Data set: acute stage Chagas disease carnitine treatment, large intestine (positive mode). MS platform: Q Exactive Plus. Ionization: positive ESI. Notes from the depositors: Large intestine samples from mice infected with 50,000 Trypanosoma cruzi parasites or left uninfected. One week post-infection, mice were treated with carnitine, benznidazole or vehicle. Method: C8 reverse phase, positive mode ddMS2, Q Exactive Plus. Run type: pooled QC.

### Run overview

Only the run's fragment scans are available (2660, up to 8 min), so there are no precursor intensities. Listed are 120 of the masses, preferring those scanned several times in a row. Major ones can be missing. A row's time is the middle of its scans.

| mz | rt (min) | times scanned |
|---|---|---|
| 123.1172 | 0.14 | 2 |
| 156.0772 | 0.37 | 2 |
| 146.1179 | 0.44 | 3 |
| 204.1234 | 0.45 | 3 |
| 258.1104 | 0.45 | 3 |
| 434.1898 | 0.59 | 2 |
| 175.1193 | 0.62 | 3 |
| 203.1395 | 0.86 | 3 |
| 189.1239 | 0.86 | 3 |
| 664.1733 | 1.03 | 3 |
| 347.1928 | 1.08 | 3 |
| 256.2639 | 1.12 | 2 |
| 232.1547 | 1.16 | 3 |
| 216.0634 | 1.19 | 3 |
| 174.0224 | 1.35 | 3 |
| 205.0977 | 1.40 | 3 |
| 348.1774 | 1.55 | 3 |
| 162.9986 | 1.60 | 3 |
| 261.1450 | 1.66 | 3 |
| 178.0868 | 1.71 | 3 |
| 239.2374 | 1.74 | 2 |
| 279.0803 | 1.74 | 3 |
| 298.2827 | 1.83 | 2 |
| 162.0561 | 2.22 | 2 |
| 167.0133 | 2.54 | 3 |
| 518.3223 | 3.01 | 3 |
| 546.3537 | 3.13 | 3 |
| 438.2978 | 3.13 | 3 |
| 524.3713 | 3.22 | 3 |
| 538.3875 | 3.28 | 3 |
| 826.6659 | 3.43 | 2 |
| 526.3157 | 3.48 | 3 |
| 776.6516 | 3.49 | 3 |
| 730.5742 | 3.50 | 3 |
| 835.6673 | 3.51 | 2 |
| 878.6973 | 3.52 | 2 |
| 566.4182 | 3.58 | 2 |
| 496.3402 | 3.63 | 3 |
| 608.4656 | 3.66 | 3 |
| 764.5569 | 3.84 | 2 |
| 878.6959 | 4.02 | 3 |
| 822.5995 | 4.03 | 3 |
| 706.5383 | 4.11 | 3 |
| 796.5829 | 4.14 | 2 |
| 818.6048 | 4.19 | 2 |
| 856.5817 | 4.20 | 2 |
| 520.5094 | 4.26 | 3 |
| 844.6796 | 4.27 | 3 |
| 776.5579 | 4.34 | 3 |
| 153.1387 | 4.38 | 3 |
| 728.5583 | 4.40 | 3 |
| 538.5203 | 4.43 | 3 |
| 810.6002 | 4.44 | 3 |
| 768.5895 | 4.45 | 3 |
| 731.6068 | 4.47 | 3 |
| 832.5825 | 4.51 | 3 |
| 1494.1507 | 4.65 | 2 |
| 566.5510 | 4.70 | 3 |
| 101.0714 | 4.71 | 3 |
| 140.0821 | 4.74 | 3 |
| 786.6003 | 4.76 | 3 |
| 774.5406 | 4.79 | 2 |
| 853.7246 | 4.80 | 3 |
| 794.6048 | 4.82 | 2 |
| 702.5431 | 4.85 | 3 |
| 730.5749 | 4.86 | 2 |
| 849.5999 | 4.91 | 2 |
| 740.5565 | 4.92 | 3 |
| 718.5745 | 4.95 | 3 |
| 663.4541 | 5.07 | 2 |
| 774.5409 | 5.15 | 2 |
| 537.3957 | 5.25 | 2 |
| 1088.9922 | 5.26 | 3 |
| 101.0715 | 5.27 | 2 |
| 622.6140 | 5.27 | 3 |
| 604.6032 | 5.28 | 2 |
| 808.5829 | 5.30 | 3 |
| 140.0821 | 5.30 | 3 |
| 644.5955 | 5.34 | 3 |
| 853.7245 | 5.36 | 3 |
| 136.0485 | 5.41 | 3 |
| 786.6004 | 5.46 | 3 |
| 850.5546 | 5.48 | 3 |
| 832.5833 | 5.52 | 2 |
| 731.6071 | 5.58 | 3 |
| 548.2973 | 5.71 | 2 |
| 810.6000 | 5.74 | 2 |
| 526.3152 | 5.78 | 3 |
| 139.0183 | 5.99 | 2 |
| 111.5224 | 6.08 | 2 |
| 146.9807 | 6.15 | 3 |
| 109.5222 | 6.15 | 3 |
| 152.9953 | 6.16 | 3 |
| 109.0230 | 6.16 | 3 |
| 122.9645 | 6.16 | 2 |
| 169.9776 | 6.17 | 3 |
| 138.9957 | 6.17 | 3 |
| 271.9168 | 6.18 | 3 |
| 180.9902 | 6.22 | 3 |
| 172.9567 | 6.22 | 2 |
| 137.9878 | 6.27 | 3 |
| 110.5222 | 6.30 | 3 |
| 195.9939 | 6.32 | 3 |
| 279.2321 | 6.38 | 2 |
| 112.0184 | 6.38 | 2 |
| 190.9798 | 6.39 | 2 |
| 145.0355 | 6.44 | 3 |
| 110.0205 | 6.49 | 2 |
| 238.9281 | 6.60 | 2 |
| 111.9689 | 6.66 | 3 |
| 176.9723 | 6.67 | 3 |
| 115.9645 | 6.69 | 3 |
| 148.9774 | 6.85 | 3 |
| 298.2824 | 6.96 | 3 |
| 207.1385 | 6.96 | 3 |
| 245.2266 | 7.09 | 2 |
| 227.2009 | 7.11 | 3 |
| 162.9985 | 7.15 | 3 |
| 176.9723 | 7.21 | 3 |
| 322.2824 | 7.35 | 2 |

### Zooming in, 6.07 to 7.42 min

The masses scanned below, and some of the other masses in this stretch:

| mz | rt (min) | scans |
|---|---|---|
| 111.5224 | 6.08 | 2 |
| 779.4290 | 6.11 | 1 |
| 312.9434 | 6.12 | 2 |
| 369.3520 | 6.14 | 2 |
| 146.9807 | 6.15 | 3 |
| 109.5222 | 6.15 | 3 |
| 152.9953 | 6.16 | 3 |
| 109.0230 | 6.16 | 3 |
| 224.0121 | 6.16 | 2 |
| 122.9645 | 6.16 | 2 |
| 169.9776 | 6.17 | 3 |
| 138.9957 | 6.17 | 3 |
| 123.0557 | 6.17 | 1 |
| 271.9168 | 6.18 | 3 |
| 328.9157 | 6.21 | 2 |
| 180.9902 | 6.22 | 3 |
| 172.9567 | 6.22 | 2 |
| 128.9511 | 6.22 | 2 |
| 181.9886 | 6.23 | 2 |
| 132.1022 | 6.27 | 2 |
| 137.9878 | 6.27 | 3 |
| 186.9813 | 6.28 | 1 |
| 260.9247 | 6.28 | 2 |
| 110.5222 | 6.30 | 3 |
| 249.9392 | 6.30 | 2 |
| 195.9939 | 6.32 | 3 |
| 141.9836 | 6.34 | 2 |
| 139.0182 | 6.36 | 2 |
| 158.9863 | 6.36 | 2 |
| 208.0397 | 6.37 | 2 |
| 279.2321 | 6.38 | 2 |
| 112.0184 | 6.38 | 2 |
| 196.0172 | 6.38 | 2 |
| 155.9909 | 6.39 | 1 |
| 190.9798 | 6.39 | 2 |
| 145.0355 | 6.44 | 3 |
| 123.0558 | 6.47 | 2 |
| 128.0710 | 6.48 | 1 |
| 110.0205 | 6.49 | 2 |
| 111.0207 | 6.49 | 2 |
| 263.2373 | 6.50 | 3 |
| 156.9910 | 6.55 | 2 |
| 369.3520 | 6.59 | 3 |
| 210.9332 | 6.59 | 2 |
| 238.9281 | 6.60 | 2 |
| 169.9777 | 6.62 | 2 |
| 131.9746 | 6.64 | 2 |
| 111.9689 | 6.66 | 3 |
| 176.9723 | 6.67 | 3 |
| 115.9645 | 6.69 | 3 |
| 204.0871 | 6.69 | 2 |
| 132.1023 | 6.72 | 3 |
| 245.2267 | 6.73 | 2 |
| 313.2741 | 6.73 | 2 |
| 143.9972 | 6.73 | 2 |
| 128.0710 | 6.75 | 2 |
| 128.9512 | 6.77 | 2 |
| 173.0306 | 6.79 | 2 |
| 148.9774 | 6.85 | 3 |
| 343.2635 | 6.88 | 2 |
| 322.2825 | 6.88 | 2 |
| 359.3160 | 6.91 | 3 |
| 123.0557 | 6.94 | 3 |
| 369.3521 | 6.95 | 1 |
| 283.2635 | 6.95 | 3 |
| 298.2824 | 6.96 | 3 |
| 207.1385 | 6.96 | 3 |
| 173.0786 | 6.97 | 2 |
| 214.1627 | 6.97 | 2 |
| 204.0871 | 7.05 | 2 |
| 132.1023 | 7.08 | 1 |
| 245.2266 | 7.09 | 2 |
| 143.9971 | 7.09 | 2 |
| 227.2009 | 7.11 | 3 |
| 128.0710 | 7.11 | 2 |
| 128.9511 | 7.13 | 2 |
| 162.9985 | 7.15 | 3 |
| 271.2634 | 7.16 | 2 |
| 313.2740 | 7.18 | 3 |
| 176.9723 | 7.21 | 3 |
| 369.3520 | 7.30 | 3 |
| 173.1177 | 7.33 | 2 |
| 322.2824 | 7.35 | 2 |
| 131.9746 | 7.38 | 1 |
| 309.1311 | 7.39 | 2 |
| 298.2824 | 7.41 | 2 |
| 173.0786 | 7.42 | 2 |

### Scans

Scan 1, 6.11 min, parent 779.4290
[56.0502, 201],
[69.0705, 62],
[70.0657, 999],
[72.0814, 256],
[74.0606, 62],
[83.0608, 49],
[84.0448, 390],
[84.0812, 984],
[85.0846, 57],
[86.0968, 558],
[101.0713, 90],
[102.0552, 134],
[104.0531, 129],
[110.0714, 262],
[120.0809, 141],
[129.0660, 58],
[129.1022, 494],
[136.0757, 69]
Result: Small ions: 129.0660 C5H9N2O2+, 120.0809 C8H10N+, 110.0714 C5H8N3+, 102.0552 C4H8NO2+, 101.0713 C4H9N2O+, 86.0968 C5H12N+, 84.0812 C5H10N+, 84.0448 C4H6NO+, 74.0606 C3H8NO+, 72.0814 C4H10N+, 70.0657 C4H8N+, 69.0705 C5H9+, 56.0502 C3H6N+. No confident formula. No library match.

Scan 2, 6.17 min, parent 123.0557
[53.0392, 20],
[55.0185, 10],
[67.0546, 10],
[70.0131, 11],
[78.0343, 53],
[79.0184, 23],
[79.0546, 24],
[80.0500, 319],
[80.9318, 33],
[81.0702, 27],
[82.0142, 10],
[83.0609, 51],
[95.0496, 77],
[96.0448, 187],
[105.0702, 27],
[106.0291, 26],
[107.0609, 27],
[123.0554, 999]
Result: C6H6N2O, [M+H]+: Nicotinamide or an isomer (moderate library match). c1ccc(C(N)=O)cn1 Could also be Isonicotinamide (NC(=O)c1ccncc1). Compound class: Organoheterocyclic compounds / Pyridines and derivatives.
Assigned peaks:
  53.0392 = C4H5+ loss of C2H2N2O
  78.0343 = C5H4N+ loss of CH3NO
  80.0500 = C5H6N+ loss of HNCO
  96.0448 = C5H6NO+ loss of HCN
  106.0291 = C6H4NO+ loss of NH3
  123.0554 = C6H7N2O+ (precursor)

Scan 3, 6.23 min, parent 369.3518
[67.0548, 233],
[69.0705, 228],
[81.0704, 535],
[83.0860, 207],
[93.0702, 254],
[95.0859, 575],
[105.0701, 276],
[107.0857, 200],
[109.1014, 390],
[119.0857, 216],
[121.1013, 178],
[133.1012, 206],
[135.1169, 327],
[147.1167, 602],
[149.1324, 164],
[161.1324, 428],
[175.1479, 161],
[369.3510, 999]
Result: Composition C27H45+; not identified further. Class: Steroids and steroid derivatives.
Assigned peaks:
  67.0548 = C5H7+
  69.0705 = C5H9+
  81.0704 = C6H9+
  83.0860 = C6H11+
  93.0702 = C7H9+
  95.0859 = C7H11+
  105.0701 = C8H9+
  107.0857 = C8H11+
  109.1014 = C8H13+
  119.0857 = C9H11+
  121.1013 = C9H13+
  133.1012 = C10H13+
  135.1169 = C10H15+
  147.1167 = C11H15+
  149.1324 = C11H17+
  161.1324 = C12H17+
  175.1479 = C13H19+
  369.3510 = C27H45+ (precursor)

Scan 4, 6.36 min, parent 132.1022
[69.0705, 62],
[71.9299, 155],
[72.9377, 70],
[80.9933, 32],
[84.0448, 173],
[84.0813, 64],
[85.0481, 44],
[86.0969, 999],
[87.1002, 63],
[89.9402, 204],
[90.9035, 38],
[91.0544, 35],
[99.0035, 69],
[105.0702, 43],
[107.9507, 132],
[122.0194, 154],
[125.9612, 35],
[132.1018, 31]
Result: C6H14NO2+; most likely C6H13NO2 as [M+H]+. No structure assigned. Class: Carboxylic acids and derivatives.
Assigned peaks:
  69.0705 = C5H9+ loss of CH5NO2
  84.0448 = C4H6NO+
  84.0813 = C5H10N+ loss of CH4O2
  86.0969 = C5H12N+ loss of CH2O2
  132.1018 = C6H14NO2+ (precursor)
Possible structures for C6H13NO2 [M+H]+ (probability):
  Leucine, CC(C)CC(N)C(=O)O, p=0.33
  Isoleucine, CCC(C)C(N)C(=O)O, p=0.13
  not listed, p=0.54

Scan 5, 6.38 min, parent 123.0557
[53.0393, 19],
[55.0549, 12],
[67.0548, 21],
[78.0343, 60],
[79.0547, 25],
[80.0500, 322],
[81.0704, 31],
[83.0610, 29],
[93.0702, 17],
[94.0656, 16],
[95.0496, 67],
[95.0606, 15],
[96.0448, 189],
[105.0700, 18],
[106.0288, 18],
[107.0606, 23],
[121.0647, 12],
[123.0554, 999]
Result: Level 3: C6H6N2O | [M+H]+ | Nicotinamide or isomer | NC(=O)c1cccnc1 The spectrum does not separate it from Isonicotinamide (NC(=O)c1ccncc1). (Organoheterocyclic compounds > Pyridines and derivatives).
Assigned peaks:
  53.0393 = C4H5+ loss of C2H2N2O
  78.0343 = C5H4N+ loss of CH3NO
  80.0500 = C5H6N+ loss of HNCO
  96.0448 = C5H6NO+ loss of HCN
  106.0288 = C6H4NO+ loss of NH3
  123.0554 = C6H7N2O+ (precursor)

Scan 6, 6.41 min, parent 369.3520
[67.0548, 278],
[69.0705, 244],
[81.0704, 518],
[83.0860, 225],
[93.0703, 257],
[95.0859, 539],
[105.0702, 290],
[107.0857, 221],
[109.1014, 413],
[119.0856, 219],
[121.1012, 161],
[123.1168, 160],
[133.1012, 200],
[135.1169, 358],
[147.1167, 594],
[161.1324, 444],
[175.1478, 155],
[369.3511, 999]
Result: Composition C27H45+; not identified further. Class: Steroids and steroid derivatives.
Assigned peaks:
  67.0548 = C5H7+
  69.0705 = C5H9+
  81.0704 = C6H9+
  83.0860 = C6H11+
  93.0703 = C7H9+
  95.0859 = C7H11+
  105.0702 = C8H9+
  107.0857 = C8H11+
  109.1014 = C8H13+
  119.0856 = C9H11+
  121.1012 = C9H13+
  123.1168 = C9H15+
  133.1012 = C10H13+
  135.1169 = C10H15+
  147.1167 = C11H15+
  161.1324 = C12H17+
  175.1478 = C13H19+
  369.3511 = C27H45+ (precursor)

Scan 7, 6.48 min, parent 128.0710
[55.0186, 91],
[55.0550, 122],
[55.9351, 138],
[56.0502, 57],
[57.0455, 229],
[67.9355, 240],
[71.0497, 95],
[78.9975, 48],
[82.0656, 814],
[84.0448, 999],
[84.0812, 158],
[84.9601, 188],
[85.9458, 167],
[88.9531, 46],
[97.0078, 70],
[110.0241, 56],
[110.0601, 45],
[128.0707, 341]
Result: Composition C6H10NO2+; not identified further.
Assigned peaks:
  55.0186 = C3H3O+ loss of C3H7NO
  55.0550 = C4H7+ loss of C2H3NO2
  56.0502 = C3H6N+ loss of C3H4O2
  71.0497 = C4H7O+ loss of C2H3NO
  82.0656 = C5H8N+ loss of CH2O2
  84.0448 = C4H6NO+ loss of C2H4O
  84.0812 = C5H10N+ loss of CO2
  110.0601 = C6H8NO+ loss of H2O
  128.0707 = C6H10NO2+ (precursor)

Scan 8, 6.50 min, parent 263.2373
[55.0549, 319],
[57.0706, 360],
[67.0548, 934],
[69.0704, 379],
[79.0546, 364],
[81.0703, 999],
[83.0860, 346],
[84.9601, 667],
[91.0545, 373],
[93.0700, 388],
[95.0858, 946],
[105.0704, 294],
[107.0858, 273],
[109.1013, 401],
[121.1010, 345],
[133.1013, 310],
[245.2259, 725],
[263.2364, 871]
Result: Composition C18H31O+; not identified further. Class: Fatty Acyls.
Assigned peaks:
  55.0549 = C4H7+
  57.0706 = C4H9+
  67.0548 = C5H7+
  69.0704 = C5H9+
  79.0546 = C6H7+
  81.0703 = C6H9+
  83.0860 = C6H11+
  91.0545 = C7H7+
  93.0700 = C7H9+
  95.0858 = C7H11+
  105.0704 = C8H9+
  107.0858 = C8H11+
  109.1013 = C8H13+
  121.1010 = C9H13+
  133.1013 = C10H13+
  245.2259 = C18H29+ loss of H2O
  263.2364 = C18H31O+ (precursor)

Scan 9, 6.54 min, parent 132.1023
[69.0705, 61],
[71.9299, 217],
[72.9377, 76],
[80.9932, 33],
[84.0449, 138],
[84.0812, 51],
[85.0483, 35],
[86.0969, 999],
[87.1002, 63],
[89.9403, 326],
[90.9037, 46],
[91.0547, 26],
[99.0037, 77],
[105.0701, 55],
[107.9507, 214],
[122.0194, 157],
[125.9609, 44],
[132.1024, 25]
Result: C6H14NO2+; most likely C6H13NO2 as [M+H]+. No structure assigned. Class: Carboxylic acids and derivatives.
Assigned peaks:
  69.0705 = C5H9+ loss of CH5NO2
  84.0449 = C4H6NO+
  84.0812 = C5H10N+ loss of CH4O2
  86.0969 = C5H12N+ loss of CH2O2
  132.1024 = C6H14NO2+ (precursor)
Possible structures for C6H13NO2 [M+H]+ (probability):
  Leucine, CC(C)CC(N)C(=O)O, p=0.33
  Isoleucine, CCC(C)C(N)C(=O)O, p=0.13
  not listed, p=0.54

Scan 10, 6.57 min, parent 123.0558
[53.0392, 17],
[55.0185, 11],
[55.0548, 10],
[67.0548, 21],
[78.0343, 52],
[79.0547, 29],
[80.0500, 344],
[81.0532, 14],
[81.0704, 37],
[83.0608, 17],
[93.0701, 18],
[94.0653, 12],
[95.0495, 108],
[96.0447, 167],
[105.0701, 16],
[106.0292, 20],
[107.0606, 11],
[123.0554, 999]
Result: Tentative: Nicotinamide (C6H6N2O, [M+H]+), c1(C(N)=O)cccnc1, or a close isomer. The spectrum does not separate it from Isonicotinamide (NC(=O)c1ccncc1). Belongs to Organoheterocyclic compounds / Pyridines and derivatives.
Assigned peaks:
  53.0392 = C4H5+ loss of C2H2N2O
  78.0343 = C5H4N+ loss of CH3NO
  80.0500 = C5H6N+ loss of HNCO
  96.0447 = C5H6NO+ loss of HCN
  106.0292 = C6H4NO+ loss of NH3
  123.0554 = C6H7N2O+ (precursor)

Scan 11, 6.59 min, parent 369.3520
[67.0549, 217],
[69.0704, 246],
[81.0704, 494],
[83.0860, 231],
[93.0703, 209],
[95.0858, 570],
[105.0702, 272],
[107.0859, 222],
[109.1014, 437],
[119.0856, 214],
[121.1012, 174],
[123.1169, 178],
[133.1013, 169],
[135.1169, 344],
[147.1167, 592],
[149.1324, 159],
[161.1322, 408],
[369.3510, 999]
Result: Composition C27H45+; not identified further. Class: Steroids and steroid derivatives.
Assigned peaks:
  67.0549 = C5H7+
  69.0704 = C5H9+
  81.0704 = C6H9+
  83.0860 = C6H11+
  93.0703 = C7H9+
  95.0858 = C7H11+
  105.0702 = C8H9+
  107.0859 = C8H11+
  109.1014 = C8H13+
  119.0856 = C9H11+
  121.1012 = C9H13+
  123.1169 = C9H15+
  133.1013 = C10H13+
  135.1169 = C10H15+
  147.1167 = C11H15+
  149.1324 = C11H17+
  161.1322 = C12H17+
  369.3510 = C27H45+ (precursor)

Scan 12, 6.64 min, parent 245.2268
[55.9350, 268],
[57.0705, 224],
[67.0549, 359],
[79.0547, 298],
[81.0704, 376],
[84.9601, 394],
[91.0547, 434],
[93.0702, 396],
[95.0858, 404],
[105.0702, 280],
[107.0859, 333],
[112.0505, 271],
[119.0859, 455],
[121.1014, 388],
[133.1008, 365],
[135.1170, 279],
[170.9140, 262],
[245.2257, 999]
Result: Composition C18H29+; not identified further.
Assigned peaks:
  57.0705 = C4H9+
  67.0549 = C5H7+
  79.0547 = C6H7+
  81.0704 = C6H9+
  91.0547 = C7H7+
  93.0702 = C7H9+
  95.0858 = C7H11+
  105.0702 = C8H9+
  107.0859 = C8H11+
  119.0859 = C9H11+
  121.1014 = C9H13+
  133.1008 = C10H13+
  135.1170 = C10H15+
  245.2257 = C18H29+ (precursor)

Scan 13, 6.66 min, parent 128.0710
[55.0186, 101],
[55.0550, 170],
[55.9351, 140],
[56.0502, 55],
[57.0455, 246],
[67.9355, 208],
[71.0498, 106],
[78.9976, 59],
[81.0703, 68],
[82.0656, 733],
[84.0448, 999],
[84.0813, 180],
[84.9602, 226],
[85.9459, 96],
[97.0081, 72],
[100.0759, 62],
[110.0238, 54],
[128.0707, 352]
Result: Composition C6H10NO2+; not identified further.
Assigned peaks:
  55.0186 = C3H3O+ loss of C3H7NO
  55.0550 = C4H7+ loss of C2H3NO2
  56.0502 = C3H6N+ loss of C3H4O2
  71.0498 = C4H7O+ loss of C2H3NO
  82.0656 = C5H8N+ loss of CH2O2
  84.0448 = C4H6NO+ loss of C2H4O
  84.0813 = C5H10N+ loss of CO2
  100.0759 = C5H10NO+ loss of CO
  128.0707 = C6H10NO2+ (precursor)

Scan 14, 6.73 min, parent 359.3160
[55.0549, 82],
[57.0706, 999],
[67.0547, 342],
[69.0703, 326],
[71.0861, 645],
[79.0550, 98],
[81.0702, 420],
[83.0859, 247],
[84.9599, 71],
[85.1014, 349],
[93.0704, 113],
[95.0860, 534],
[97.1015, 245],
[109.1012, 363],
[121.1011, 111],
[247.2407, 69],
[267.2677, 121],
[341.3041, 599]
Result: C21H43O4+; most likely C21H42O4 as [M+H]+. No structure assigned. Class: Glycerolipids.
Assigned peaks:
  55.0549 = C4H7+
  57.0706 = C4H9+
  67.0547 = C5H7+
  69.0703 = C5H9+
  71.0861 = C5H11+
  79.0550 = C6H7+
  81.0702 = C6H9+
  83.0859 = C6H11+
  85.1014 = C6H13+
  93.0704 = C7H9+
  95.0860 = C7H11+
  97.1015 = C7H13+
  109.1012 = C8H13+
  121.1011 = C9H13+
  267.2677 = C18H35O+ loss of C3H8O3
  341.3041 = C21H41O3+ loss of H2O

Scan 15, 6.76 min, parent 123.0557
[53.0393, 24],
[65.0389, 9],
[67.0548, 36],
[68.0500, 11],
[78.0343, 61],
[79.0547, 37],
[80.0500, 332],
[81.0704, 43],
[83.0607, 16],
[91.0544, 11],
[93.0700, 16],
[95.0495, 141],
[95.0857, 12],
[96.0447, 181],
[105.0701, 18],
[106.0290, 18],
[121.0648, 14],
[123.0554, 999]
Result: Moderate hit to Nicotinamide, NC(=O)c1cccnc1; C6H6N2O as [M+H]+. The formula is firmer than the structure. The spectrum does not separate it from Isonicotinamide (NC(=O)c1ccncc1). Class: Organoheterocyclic compounds / Pyridines and derivatives.
Assigned peaks:
  53.0393 = C4H5+ loss of C2H2N2O
  68.0500 = C4H6N+ loss of C2HNO
  78.0343 = C5H4N+ loss of CH3NO
  80.0500 = C5H6N+ loss of HNCO
  96.0447 = C5H6NO+ loss of HCN
  106.0290 = C6H4NO+ loss of NH3
  123.0554 = C6H7N2O+ (precursor)

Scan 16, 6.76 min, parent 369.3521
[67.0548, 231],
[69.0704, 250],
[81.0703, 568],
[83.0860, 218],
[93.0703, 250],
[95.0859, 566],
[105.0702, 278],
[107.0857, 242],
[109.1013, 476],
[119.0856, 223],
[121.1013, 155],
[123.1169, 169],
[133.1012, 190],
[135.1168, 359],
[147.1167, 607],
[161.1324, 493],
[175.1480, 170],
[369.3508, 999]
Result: Composition C27H45+; not identified further. Class: Steroids and steroid derivatives.
Assigned peaks:
  67.0548 = C5H7+
  69.0704 = C5H9+
  81.0703 = C6H9+
  83.0860 = C6H11+
  93.0703 = C7H9+
  95.0859 = C7H11+
  105.0702 = C8H9+
  107.0857 = C8H11+
  109.1013 = C8H13+
  119.0856 = C9H11+
  121.1013 = C9H13+
  123.1169 = C9H15+
  133.1012 = C10H13+
  135.1168 = C10H15+
  147.1167 = C11H15+
  161.1324 = C12H17+
  175.1480 = C13H19+
  369.3508 = C27H45+ (precursor)

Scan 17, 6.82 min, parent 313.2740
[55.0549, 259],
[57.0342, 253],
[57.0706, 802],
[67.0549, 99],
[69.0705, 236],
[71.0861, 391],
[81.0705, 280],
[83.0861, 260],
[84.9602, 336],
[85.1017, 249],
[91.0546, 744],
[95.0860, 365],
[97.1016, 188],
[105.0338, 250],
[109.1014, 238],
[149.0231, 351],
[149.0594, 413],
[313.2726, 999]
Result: Composition C19H37O3+; not identified further.
Assigned peaks:
  55.0549 = C4H7+
  57.0342 = C3H5O+
  57.0706 = C4H9+
  67.0549 = C5H7+
  69.0705 = C5H9+
  71.0861 = C5H11+
  81.0705 = C6H9+
  83.0861 = C6H11+
  85.1017 = C6H13+
  91.0546 = C7H7+
  95.0860 = C7H11+
  97.1016 = C7H13+
  109.1014 = C8H13+
  313.2726 = C19H37O3+ (precursor)

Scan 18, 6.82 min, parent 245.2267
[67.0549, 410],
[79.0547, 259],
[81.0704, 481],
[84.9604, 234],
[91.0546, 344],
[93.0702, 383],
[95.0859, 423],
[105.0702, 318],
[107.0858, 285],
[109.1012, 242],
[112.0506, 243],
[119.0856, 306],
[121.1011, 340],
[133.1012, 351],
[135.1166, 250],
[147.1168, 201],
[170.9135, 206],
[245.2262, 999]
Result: Composition C18H29+; not identified further.
Assigned peaks:
  67.0549 = C5H7+
  79.0547 = C6H7+
  81.0704 = C6H9+
  91.0546 = C7H7+
  93.0702 = C7H9+
  95.0859 = C7H11+
  105.0702 = C8H9+
  107.0858 = C8H11+
  109.1012 = C8H13+
  119.0856 = C9H11+
  121.1011 = C9H13+
  133.1012 = C10H13+
  135.1166 = C10H15+
  147.1168 = C11H15+ loss of C7H14
  245.2262 = C18H29+ (precursor)

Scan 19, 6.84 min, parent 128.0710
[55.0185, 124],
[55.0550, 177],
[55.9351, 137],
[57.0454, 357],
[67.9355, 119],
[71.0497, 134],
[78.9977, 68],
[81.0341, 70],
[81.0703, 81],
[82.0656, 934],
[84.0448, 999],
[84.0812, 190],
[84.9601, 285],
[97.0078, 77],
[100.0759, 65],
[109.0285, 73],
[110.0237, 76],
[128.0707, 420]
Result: Composition C6H10NO2+; not identified further.
Assigned peaks:
  55.0185 = C3H3O+ loss of C3H7NO
  55.0550 = C4H7+ loss of C2H3NO2
  71.0497 = C4H7O+ loss of C2H3NO
  81.0341 = C5H5O+ loss of CH5NO
  82.0656 = C5H8N+ loss of CH2O2
  84.0448 = C4H6NO+ loss of C2H4O
  84.0812 = C5H10N+ loss of CO2
  100.0759 = C5H10NO+ loss of CO
  128.0707 = C6H10NO2+ (precursor)

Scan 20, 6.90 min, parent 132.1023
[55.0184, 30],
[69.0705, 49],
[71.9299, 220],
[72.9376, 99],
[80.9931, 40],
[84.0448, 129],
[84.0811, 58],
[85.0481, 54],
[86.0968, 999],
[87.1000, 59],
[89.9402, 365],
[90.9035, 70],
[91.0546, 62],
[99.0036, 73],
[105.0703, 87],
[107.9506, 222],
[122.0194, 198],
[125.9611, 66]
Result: C6H14NO2+; most likely C6H13NO2 as [M+H]+. No structure assigned. Class: Carboxylic acids and derivatives.
Assigned peaks:
  69.0705 = C5H9+ loss of CH5NO2
  84.0448 = C4H6NO+
  84.0811 = C5H10N+ loss of CH4O2
  86.0968 = C5H12N+ loss of CH2O2
Possible structures for C6H13NO2 [M+H]+ (probability):
  Leucine, CC(C)CC(N)C(=O)O, p=0.33
  Isoleucine, CCC(C)C(N)C(=O)O, p=0.13
  not listed, p=0.54

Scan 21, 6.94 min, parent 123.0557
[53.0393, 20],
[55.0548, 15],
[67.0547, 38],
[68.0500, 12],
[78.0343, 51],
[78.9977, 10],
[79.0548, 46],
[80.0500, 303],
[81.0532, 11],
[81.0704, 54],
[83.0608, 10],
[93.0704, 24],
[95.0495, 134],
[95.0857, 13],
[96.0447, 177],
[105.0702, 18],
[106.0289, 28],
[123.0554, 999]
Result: [M+H]+ of C6H6N2O. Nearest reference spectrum Nicotinamide, NC(=O)c1cccnc1; the fit is partial, so an isomer is as likely. The spectrum does not separate it from Isonicotinamide (NC(=O)c1ccncc1). (Organoheterocyclic compounds / Pyridines and derivatives).
Assigned peaks:
  53.0393 = C4H5+ loss of C2H2N2O
  68.0500 = C4H6N+ loss of C2HNO
  78.0343 = C5H4N+ loss of CH3NO
  80.0500 = C5H6N+ loss of HNCO
  96.0447 = C5H6NO+ loss of HCN
  106.0289 = C6H4NO+ loss of NH3
  123.0554 = C6H7N2O+ (precursor)

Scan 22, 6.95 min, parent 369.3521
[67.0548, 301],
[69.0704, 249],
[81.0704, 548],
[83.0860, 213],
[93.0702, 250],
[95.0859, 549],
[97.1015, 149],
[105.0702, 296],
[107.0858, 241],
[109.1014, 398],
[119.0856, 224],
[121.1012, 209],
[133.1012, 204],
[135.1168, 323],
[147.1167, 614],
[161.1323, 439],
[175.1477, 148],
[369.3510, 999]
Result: Composition C27H45+; not identified further. Class: Steroids and steroid derivatives.
Assigned peaks:
  67.0548 = C5H7+
  69.0704 = C5H9+
  81.0704 = C6H9+
  83.0860 = C6H11+
  93.0702 = C7H9+
  95.0859 = C7H11+
  97.1015 = C7H13+
  105.0702 = C8H9+
  107.0858 = C8H11+
  109.1014 = C8H13+
  119.0856 = C9H11+
  121.1012 = C9H13+
  133.1012 = C10H13+
  135.1168 = C10H15+
  147.1167 = C11H15+
  161.1323 = C12H17+
  175.1477 = C13H19+
  369.3510 = C27H45+ (precursor)

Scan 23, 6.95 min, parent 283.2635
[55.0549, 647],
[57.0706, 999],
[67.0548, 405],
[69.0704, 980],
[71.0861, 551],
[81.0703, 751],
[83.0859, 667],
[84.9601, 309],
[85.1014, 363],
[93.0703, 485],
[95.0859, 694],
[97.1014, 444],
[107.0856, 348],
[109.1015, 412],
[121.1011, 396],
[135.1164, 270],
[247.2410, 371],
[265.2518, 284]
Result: Level 3: C18H34O2 | [M+H]+ | FA 18:1 or isomer. Class: fatty acid.
Assigned peaks:
  55.0549 = C4H7+
  57.0706 = C4H9+
  67.0548 = C5H7+
  69.0704 = C5H9+
  71.0861 = C5H11+
  81.0703 = C6H9+
  83.0859 = C6H11+
  85.1014 = C6H13+
  93.0703 = C7H9+
  95.0859 = C7H11+
  97.1014 = C7H13+
  107.0856 = C8H11+
  109.1015 = C8H13+
  121.1011 = C9H13+
  135.1164 = C10H15+

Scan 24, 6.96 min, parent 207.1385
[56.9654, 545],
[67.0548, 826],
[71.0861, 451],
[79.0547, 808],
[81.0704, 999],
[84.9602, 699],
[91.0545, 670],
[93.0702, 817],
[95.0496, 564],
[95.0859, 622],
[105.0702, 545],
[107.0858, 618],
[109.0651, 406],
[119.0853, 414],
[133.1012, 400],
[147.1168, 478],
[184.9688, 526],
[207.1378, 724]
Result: Composition C13H19O2+; not identified further.
Assigned peaks:
  67.0548 = C5H7+
  71.0861 = C5H11+
  79.0547 = C6H7+
  81.0704 = C6H9+
  91.0545 = C7H7+
  93.0702 = C7H9+
  95.0496 = C6H7O+
  95.0859 = C7H11+
  105.0702 = C8H9+
  107.0858 = C8H11+
  109.0651 = C7H9O+ loss of C6H10O
  119.0853 = C9H11+ loss of C4H8O2
  133.1012 = C10H13+ loss of C3H6O2
  147.1168 = C11H15+ loss of C2H4O2
  207.1378 = C13H19O2+ (precursor)

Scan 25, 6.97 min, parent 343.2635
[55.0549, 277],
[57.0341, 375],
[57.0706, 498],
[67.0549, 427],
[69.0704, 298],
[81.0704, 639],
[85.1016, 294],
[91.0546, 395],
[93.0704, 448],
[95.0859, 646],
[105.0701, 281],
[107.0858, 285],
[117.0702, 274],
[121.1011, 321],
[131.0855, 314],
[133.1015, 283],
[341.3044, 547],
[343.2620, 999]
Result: Composition C23H35O2+; not identified further. Class: Fatty Acyls.
Assigned peaks:
  55.0549 = C4H7+
  57.0341 = C3H5O+
  57.0706 = C4H9+
  67.0549 = C5H7+
  69.0704 = C5H9+
  81.0704 = C6H9+
  85.1016 = C6H13+
  91.0546 = C7H7+
  93.0704 = C7H9+
  95.0859 = C7H11+
  105.0701 = C8H9+
  107.0858 = C8H11+
  117.0702 = C9H9+
  121.1011 = C9H13+
  131.0855 = C10H11+
  133.1015 = C10H13+
  343.2620 = C23H35O2+ (precursor)

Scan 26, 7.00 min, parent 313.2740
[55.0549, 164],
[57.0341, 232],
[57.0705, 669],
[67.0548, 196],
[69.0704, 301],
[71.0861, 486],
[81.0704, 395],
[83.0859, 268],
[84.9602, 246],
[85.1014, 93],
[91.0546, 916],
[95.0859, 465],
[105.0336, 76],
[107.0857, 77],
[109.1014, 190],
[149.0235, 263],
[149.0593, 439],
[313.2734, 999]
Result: Composition C19H37O3+; not identified further.
Assigned peaks:
  55.0549 = C4H7+
  57.0341 = C3H5O+
  57.0705 = C4H9+
  67.0548 = C5H7+
  69.0704 = C5H9+
  71.0861 = C5H11+
  81.0704 = C6H9+
  83.0859 = C6H11+
  85.1014 = C6H13+
  91.0546 = C7H7+
  95.0859 = C7H11+
  107.0857 = C8H11+
  109.1014 = C8H13+
  313.2734 = C19H37O3+ (precursor)

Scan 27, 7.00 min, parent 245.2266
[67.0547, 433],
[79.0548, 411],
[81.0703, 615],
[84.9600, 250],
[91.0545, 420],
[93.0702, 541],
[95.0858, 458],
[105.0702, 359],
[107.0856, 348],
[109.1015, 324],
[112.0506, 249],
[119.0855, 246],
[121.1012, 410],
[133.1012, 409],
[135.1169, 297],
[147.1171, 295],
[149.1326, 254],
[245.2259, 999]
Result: Composition C18H29+; not identified further.
Assigned peaks:
  67.0547 = C5H7+
  79.0548 = C6H7+
  81.0703 = C6H9+
  91.0545 = C7H7+
  93.0702 = C7H9+
  95.0858 = C7H11+
  105.0702 = C8H9+
  107.0856 = C8H11+
  109.1015 = C8H13+
  119.0855 = C9H11+
  121.1012 = C9H13+
  133.1012 = C10H13+
  135.1169 = C10H15+
  147.1171 = C11H15+ loss of C7H14
  149.1326 = C11H17+ loss of C7H12
  245.2259 = C18H29+ (precursor)

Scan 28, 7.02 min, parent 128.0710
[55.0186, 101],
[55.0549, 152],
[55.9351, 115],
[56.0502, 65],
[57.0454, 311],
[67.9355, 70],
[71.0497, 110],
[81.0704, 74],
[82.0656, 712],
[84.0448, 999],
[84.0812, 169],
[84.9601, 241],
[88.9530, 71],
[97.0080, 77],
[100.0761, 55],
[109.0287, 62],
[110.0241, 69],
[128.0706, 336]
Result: Composition C6H10NO2+; not identified further.
Assigned peaks:
  55.0186 = C3H3O+ loss of C3H7NO
  55.0549 = C4H7+ loss of C2H3NO2
  56.0502 = C3H6N+ loss of C3H4O2
  71.0497 = C4H7O+ loss of C2H3NO
  82.0656 = C5H8N+ loss of CH2O2
  84.0448 = C4H6NO+ loss of C2H4O
  84.0812 = C5H10N+ loss of CO2
  100.0761 = C5H10NO+ loss of CO
  128.0706 = C6H10NO2+ (precursor)

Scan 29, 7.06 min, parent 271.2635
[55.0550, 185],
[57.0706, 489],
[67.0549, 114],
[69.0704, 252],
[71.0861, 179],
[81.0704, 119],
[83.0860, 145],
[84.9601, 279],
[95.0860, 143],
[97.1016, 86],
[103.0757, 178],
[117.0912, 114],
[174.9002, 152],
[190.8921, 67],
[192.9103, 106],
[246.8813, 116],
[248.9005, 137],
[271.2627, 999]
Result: C17H35O2+; most likely C17H34O2 as [M+H]+. No structure assigned. Class: Fatty Acyls.
Assigned peaks:
  55.0550 = C4H7+
  57.0706 = C4H9+
  67.0549 = C5H7+
  69.0704 = C5H9+
  71.0861 = C5H11+
  81.0704 = C6H9+
  83.0860 = C6H11+
  95.0860 = C7H11+
  97.1016 = C7H13+
  103.0757 = C5H11O2+
  117.0912 = C6H13O2+
  271.2627 = C17H35O2+ (precursor)

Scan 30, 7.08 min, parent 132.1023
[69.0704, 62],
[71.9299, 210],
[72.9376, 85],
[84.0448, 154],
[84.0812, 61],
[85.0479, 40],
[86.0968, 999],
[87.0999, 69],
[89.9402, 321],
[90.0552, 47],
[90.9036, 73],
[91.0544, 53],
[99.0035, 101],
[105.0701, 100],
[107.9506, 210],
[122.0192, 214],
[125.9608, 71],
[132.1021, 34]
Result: C6H14NO2+; most likely C6H13NO2 as [M+H]+. No structure assigned. Class: Carboxylic acids and derivatives.
Assigned peaks:
  69.0704 = C5H9+ loss of CH5NO2
  84.0448 = C4H6NO+
  84.0812 = C5H10N+ loss of CH4O2
  86.0968 = C5H12N+ loss of CH2O2
  90.0552 = C3H8NO2+ loss of C3H6
  132.1021 = C6H14NO2+ (precursor)
Possible structures for C6H13NO2 [M+H]+ (probability):
  Leucine, CC(C)CC(N)C(=O)O, p=0.33
  Isoleucine, CCC(C)C(N)C(=O)O, p=0.13
  not listed, p=0.54

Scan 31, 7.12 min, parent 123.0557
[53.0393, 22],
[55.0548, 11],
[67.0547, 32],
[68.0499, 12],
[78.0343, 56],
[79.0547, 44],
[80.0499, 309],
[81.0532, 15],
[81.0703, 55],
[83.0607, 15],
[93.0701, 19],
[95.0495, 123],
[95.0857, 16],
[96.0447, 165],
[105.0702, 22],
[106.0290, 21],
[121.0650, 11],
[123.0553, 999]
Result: C6H6N2O, [M+H]+: Nicotinamide or an isomer (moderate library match). c1cncc(C(N)=O)c1 Alternative with the same formula: Isonicotinamide (NC(=O)c1ccncc1). Belongs to Organoheterocyclic compounds > Pyridines and derivatives.
Assigned peaks:
  53.0393 = C4H5+ loss of C2H2N2O
  68.0499 = C4H6N+ loss of C2HNO
  78.0343 = C5H4N+ loss of CH3NO
  80.0499 = C5H6N+ loss of HNCO
  96.0447 = C5H6NO+ loss of HCN
  106.0290 = C6H4NO+ loss of NH3
  123.0553 = C6H7N2O+ (precursor)

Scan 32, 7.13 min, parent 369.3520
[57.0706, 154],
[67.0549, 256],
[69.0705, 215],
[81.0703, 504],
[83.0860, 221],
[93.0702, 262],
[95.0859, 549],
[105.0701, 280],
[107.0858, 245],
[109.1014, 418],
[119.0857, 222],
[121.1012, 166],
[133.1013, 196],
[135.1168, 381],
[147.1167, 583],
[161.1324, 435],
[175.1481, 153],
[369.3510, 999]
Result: Composition C27H45+; not identified further. Class: Steroids and steroid derivatives.
Assigned peaks:
  57.0706 = C4H9+
  67.0549 = C5H7+
  69.0705 = C5H9+
  81.0703 = C6H9+
  83.0860 = C6H11+
  93.0702 = C7H9+
  95.0859 = C7H11+
  105.0701 = C8H9+
  107.0858 = C8H11+
  109.1014 = C8H13+
  119.0857 = C9H11+
  121.1012 = C9H13+
  133.1013 = C10H13+
  135.1168 = C10H15+
  147.1167 = C11H15+
  161.1324 = C12H17+
  175.1481 = C13H19+
  369.3510 = C27H45+ (precursor)

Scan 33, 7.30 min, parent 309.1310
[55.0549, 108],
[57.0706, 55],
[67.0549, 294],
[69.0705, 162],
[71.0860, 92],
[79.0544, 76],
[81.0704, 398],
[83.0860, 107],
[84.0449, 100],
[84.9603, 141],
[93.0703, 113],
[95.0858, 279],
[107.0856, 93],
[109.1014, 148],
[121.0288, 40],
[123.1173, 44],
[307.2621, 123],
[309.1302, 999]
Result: Composition C12H17N6O4+; not identified further. This ion alone may not settle the call.
Assigned peaks:
  55.0549 = C4H7+
  57.0706 = C4H9+
  67.0549 = C5H7+
  69.0705 = C5H9+
  71.0860 = C5H11+
  79.0544 = C6H7+
  81.0704 = C6H9+
  83.0860 = C6H11+
  84.0449 = C4H6NO+
  93.0703 = C7H9+
  95.0858 = C7H11+
  107.0856 = C8H11+
  109.1014 = C8H13+
  121.0288 = C7H5O2+
  309.1302 = C12H17N6O4+ (precursor)

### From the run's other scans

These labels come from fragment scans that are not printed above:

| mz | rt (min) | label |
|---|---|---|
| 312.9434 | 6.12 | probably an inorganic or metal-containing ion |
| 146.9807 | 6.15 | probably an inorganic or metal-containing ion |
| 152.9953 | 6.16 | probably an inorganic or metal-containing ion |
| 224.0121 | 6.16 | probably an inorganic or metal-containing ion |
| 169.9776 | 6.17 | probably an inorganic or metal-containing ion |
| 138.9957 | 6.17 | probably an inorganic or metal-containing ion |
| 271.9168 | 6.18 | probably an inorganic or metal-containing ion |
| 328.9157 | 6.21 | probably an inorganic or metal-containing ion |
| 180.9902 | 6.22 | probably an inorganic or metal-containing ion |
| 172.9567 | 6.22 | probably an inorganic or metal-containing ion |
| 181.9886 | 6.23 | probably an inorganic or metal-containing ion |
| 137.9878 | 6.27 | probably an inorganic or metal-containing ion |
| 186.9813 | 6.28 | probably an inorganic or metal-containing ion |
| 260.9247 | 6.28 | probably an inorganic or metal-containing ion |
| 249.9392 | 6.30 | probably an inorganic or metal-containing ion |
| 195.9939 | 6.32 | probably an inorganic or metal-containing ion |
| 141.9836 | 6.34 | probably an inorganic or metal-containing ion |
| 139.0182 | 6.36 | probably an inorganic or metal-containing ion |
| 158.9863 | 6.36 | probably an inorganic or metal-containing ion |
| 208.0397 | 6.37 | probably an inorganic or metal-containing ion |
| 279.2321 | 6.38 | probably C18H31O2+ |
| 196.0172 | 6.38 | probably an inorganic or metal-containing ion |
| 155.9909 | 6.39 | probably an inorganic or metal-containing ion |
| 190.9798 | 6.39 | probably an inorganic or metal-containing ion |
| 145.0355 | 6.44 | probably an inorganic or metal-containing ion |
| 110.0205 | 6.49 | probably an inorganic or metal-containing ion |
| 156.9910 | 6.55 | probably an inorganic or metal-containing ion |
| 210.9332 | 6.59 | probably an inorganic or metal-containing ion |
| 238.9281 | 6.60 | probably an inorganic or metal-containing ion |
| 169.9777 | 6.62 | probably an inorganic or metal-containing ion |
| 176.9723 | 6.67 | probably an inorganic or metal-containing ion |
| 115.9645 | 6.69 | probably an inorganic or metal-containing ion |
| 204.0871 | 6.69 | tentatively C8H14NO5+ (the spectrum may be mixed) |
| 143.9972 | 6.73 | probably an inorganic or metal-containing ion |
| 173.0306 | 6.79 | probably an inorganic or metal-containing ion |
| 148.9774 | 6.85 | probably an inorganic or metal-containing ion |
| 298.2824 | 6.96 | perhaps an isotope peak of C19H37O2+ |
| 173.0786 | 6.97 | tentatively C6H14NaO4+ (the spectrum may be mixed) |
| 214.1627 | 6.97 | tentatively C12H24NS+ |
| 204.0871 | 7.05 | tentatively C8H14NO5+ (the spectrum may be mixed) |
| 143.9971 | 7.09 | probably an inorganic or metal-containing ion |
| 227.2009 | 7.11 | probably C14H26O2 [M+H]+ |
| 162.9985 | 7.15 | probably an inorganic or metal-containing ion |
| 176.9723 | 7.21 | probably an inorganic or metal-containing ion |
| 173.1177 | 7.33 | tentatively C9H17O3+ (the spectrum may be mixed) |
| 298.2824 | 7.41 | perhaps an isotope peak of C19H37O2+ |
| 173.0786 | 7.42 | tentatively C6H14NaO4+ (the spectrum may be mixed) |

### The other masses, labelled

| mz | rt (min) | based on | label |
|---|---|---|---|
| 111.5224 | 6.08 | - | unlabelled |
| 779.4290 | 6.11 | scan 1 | unlabelled |
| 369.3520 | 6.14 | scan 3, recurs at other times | C27H45+ (perhaps background, or a peak's tail) |
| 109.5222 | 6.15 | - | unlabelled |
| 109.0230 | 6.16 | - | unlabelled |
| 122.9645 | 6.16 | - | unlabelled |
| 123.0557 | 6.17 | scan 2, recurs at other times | tentatively Nicotinamide or an isomer, C6H6N2O [M+H]+ (perhaps background, or a peak's tail) |
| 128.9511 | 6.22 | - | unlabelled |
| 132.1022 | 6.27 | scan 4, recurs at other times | probably C6H13NO2 [M+H]+ (perhaps background, or a peak's tail) |
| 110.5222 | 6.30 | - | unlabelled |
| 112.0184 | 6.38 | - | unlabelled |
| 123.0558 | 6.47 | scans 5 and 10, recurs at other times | tentatively Nicotinamide or an isomer, C6H6N2O [M+H]+ (perhaps background, or a peak's tail) |
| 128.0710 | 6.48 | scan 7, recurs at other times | C6H10NO2+ (perhaps background, or a peak's tail) |
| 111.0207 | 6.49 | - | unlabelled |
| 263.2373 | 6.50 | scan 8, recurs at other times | C18H31O+ (perhaps background, or a peak's tail) |
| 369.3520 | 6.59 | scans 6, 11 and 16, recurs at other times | C27H45+ (perhaps background, or a peak's tail) |
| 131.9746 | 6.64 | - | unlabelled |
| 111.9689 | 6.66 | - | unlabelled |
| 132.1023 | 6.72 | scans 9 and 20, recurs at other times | probably C6H13NO2 [M+H]+ (perhaps background, or a peak's tail) |
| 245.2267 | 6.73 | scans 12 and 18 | C18H29+ |
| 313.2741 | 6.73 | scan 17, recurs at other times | C19H37O3+ (perhaps background, or a peak's tail) |
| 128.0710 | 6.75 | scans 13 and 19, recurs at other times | C6H10NO2+ (perhaps background, or a peak's tail) |
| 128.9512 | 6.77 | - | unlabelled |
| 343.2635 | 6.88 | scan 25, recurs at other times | C23H35O2+ (perhaps background, or a peak's tail) |
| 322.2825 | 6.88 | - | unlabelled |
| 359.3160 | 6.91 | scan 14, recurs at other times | probably C21H42O4 [M+H]+ (perhaps background, or a peak's tail) |
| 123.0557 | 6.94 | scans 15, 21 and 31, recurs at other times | tentatively Nicotinamide or an isomer, C6H6N2O [M+H]+ (perhaps background, or a peak's tail) |
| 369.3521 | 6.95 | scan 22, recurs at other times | C27H45+ (perhaps background, or a peak's tail) |
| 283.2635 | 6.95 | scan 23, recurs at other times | tentatively FA 18:1 or an isomer, C18H34O2 [M+H]+ (perhaps background, or a peak's tail) |
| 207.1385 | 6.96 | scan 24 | C13H19O2+ |
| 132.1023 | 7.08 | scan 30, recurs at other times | probably C6H13NO2 [M+H]+ (perhaps background, or a peak's tail) |
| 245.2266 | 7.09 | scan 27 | C18H29+ |
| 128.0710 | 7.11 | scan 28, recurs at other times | C6H10NO2+ (perhaps background, or a peak's tail) |
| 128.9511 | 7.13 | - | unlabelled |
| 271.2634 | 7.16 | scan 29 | probably C17H34O2 [M+H]+ |
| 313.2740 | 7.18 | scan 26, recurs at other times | C19H37O3+ (perhaps background, or a peak's tail) |
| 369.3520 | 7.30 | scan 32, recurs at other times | C27H45+ (perhaps background, or a peak's tail) |
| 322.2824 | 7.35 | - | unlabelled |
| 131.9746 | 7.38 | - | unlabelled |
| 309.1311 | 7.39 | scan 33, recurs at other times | probably C12H17N6O4+ (perhaps background, or a peak's tail) |